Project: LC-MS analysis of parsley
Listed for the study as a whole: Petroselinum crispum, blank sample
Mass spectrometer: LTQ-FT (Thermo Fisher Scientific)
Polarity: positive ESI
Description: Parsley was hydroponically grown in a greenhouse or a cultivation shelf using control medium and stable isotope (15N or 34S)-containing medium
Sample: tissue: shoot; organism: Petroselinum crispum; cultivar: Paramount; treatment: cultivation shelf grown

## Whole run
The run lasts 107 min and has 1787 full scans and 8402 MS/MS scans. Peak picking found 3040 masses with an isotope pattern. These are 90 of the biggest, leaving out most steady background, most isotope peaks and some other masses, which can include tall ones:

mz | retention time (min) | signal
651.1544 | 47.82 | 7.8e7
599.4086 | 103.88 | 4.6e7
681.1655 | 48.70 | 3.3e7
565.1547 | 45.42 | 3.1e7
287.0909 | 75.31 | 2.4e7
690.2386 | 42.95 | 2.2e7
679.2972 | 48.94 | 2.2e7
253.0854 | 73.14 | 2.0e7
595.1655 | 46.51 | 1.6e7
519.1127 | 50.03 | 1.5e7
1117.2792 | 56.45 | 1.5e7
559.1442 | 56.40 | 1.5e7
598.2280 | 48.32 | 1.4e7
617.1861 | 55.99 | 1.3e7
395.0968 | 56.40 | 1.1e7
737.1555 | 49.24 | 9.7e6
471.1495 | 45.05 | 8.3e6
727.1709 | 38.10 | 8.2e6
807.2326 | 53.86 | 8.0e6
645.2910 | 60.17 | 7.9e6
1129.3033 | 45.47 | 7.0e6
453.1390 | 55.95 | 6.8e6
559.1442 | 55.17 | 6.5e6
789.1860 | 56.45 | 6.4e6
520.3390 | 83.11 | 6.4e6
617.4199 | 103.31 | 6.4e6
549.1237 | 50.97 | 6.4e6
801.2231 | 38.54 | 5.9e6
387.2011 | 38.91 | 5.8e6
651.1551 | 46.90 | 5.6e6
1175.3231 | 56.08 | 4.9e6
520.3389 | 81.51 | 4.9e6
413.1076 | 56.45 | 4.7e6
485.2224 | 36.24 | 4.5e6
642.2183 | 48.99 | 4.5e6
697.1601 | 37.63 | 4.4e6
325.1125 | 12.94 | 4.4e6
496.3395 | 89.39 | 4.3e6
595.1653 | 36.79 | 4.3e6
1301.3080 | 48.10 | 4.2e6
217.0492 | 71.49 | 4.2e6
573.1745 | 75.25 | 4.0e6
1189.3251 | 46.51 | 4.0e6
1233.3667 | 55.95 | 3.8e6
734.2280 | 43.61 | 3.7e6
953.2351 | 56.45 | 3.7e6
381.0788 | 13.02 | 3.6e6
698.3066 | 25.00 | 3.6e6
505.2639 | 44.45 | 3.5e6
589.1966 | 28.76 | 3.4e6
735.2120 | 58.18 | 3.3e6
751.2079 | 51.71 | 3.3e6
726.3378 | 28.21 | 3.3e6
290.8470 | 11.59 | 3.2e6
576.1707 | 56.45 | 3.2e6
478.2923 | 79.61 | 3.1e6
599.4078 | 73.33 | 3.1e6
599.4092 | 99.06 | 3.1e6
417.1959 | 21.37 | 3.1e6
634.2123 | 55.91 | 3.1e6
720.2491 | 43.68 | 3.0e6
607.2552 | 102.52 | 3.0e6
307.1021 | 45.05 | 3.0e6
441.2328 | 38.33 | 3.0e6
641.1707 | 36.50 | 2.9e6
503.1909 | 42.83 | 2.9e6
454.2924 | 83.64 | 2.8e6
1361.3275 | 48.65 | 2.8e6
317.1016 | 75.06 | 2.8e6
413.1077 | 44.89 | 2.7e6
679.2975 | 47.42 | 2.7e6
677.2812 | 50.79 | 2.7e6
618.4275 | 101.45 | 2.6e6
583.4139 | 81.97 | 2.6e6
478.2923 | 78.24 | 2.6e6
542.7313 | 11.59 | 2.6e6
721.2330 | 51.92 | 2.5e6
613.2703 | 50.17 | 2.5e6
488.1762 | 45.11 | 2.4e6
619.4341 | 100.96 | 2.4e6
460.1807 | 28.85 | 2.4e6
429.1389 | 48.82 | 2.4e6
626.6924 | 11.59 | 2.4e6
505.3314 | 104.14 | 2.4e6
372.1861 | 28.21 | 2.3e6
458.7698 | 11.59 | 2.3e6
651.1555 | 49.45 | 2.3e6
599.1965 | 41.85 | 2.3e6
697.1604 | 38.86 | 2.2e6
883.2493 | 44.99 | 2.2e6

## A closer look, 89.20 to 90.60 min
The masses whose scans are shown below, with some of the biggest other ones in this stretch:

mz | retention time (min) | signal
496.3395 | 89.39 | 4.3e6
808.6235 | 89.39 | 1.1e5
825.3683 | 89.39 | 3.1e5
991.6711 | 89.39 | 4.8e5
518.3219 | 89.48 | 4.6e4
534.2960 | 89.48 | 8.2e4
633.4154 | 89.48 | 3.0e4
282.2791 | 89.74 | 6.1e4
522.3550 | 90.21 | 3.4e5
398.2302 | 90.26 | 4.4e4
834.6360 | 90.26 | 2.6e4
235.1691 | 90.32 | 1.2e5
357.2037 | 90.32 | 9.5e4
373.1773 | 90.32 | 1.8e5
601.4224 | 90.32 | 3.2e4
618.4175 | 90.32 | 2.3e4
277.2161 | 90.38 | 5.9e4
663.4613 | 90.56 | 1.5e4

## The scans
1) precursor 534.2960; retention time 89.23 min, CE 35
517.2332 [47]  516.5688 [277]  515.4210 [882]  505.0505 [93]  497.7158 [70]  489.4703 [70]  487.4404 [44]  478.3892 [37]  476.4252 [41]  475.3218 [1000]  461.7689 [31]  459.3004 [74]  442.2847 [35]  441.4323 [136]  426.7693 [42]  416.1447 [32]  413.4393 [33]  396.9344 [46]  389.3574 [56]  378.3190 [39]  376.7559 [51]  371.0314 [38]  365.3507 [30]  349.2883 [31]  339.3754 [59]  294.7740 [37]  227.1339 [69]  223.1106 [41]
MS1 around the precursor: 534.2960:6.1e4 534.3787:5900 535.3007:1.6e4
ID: Tentative composition C24H50KNO7P+. Another ion of the same compound would help confirm this. Some main peaks are unassigned, so the spectrum may be mixed.

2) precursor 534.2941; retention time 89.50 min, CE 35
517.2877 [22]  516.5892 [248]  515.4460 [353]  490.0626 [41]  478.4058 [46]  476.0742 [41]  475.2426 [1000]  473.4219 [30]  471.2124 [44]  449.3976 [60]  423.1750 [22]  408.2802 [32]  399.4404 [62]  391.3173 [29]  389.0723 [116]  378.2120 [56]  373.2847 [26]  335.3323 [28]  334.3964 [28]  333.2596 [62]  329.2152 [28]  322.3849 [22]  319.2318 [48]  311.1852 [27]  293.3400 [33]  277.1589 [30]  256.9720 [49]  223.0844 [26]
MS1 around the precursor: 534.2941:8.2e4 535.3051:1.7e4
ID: Tentative composition C24H50KNO7P+. Another ion of the same compound would help confirm this.

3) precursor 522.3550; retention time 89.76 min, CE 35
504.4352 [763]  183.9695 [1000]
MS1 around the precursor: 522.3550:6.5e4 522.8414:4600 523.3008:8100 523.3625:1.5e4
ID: The ion is C26H53NO7P+. A better scan would help confirm this. Some main peaks are unassigned, so the spectrum may be mixed.

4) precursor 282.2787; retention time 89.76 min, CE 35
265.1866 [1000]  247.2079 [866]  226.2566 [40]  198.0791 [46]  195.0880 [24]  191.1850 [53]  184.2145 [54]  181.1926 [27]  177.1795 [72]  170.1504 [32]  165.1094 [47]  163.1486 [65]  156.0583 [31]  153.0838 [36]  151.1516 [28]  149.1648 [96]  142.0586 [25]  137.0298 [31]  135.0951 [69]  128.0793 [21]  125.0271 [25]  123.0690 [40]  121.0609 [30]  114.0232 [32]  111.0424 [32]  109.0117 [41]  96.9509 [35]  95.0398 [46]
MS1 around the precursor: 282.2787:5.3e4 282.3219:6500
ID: Tentative composition C18H36NO+. A better scan would help confirm this. Some main peaks are unassigned, so the spectrum may be mixed.

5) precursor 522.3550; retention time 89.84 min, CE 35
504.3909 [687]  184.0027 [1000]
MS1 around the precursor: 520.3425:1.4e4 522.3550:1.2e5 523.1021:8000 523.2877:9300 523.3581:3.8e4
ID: The ion is C26H53NO7P+. A better scan would help confirm this.

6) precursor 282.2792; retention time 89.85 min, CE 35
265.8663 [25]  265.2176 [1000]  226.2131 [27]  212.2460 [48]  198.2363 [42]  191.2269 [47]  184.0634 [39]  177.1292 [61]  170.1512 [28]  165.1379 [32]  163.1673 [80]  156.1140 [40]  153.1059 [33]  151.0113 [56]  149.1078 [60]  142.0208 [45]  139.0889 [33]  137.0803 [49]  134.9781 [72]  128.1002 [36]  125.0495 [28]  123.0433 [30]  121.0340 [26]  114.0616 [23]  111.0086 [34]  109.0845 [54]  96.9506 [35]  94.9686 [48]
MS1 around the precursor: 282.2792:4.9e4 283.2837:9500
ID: Tentative composition C18H36NO+. Some main peaks are unassigned, so the spectrum may be mixed.

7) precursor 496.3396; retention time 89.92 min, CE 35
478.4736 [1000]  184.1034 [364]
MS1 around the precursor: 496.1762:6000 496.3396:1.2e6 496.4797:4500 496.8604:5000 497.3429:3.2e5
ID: This mass peaks at the same time as that of scan 1, and together they fit one molecule, C24H50NO7P, as [M+K]+ there and [M+H]+ here. So this ion is probably C24H51NO7P+.

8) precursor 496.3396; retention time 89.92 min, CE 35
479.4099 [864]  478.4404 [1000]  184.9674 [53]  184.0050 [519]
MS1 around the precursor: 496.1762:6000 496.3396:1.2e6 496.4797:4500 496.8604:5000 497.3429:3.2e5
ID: This mass peaks at the same time as that of scan 1, and together they fit one molecule, C24H50NO7P, as [M+K]+ there and [M+H]+ here. The ion is then C24H51NO7P+.

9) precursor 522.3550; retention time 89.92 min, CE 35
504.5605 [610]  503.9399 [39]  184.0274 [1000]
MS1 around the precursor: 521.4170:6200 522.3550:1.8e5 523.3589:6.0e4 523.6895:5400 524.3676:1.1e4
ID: Tentative composition C26H53NO7P+. A better scan would help confirm this.

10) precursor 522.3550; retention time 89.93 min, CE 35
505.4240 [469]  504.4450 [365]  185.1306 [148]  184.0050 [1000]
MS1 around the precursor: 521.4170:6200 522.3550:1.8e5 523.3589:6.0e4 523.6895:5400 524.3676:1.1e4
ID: Tentative composition C26H53NO7P+. A better scan would help confirm this. Some main peaks are unassigned, so the spectrum may be mixed.

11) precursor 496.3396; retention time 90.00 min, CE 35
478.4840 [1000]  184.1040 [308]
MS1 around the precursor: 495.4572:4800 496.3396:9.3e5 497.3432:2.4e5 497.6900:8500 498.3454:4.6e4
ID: This mass peaks at the same time as that of scan 1, and together they fit one molecule, C24H50NO7P, as [M+K]+ there and [M+H]+ here. So this ion is probably C24H51NO7P+.

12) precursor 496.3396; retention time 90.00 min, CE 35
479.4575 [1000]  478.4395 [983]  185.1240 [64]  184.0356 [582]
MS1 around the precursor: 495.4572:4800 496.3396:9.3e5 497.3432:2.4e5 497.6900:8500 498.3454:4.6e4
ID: This mass peaks at the same time as that of scan 1, and together they fit one molecule, C24H50NO7P, as [M+K]+ there and [M+H]+ here. So this ion is probably C24H51NO7P+.

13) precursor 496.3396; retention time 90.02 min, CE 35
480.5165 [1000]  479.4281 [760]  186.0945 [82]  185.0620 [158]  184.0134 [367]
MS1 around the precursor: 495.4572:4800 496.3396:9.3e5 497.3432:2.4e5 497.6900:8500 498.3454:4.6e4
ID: This mass peaks at the same time as that of scan 1, and together they fit one molecule, C24H50NO7P, as [M+K]+ there and [M+H]+ here. So this ion is probably C24H51NO7P+.

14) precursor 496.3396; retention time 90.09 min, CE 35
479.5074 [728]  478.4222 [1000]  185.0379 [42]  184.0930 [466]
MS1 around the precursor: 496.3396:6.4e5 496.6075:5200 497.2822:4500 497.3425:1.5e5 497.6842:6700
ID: This mass peaks at the same time as that of scan 1, and the two masses fit one molecule, C24H50NO7P, as [M+K]+ there and [M+H]+ here. The ion is then C24H51NO7P+.

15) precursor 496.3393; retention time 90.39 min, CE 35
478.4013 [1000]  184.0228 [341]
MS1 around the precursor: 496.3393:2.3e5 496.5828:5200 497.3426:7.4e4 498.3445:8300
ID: This mass peaks at the same time as that of scan 1, and together they fit one molecule, C24H50NO7P, as [M+K]+ there and [M+H]+ here. That would make the ion C24H51NO7P+.

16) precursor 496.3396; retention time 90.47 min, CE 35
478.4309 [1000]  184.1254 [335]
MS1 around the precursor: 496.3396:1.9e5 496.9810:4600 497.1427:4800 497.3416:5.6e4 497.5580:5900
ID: This mass peaks at the same time as that of scan 1, and the two masses fit one molecule, C24H50NO7P, as [M+K]+ there and [M+H]+ here. That would make the ion C24H51NO7P+.

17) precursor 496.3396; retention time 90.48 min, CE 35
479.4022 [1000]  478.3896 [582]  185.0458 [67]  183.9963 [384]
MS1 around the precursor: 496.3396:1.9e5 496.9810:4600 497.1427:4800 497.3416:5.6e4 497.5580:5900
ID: This mass peaks at the same time as that of scan 1, and the two masses fit one molecule, C24H50NO7P, as [M+K]+ there and [M+H]+ here. That would make the ion C24H51NO7P+.

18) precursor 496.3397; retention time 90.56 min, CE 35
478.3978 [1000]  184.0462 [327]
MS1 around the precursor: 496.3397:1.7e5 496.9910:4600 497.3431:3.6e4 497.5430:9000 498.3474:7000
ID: This mass peaks at the same time as that of scan 1, and together they fit one molecule, C24H50NO7P, as [M+K]+ there and [M+H]+ here. So this ion is probably C24H51NO7P+.

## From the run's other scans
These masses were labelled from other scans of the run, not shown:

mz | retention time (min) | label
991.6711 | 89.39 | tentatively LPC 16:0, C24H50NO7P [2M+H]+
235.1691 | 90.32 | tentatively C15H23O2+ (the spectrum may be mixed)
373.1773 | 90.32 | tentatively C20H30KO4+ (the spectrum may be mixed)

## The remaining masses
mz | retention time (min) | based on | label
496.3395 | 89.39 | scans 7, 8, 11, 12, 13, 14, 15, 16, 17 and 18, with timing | probably [M+H]+ of the molecule that gives 991.6711 (tentatively LPC 16:0)
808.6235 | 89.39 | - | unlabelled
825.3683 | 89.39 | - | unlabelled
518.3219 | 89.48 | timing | probably [M+Na]+ of the molecule that gives 534.2960 (tentatively C24H50NO7P)
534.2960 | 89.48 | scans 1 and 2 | tentatively C24H50KNO7P+ (the spectrum may be mixed), which with 518.3219 fits [M+K]+ of C24H50NO7P
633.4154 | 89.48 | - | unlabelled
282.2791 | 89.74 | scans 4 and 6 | tentatively C18H36NO+ (the spectrum may be mixed)
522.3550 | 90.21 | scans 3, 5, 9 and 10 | probably C26H53NO7P+ (the spectrum may be mixed)
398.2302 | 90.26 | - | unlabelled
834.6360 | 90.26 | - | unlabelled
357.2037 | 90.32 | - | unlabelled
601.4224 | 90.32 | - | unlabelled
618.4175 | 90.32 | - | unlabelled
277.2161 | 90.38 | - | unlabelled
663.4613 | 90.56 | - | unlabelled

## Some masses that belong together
- At 89.39 min, 2 masses probably come from one molecule, tentatively LPC 16:0 (C24H50NO7P): 991.6711 [2M+H]+ and 496.3395 [M+H]+.
- At 89.48 min, 2 masses probably come from one molecule, C24H50NO7P: 534.2960 [M+K]+ and 518.3219 [M+Na]+.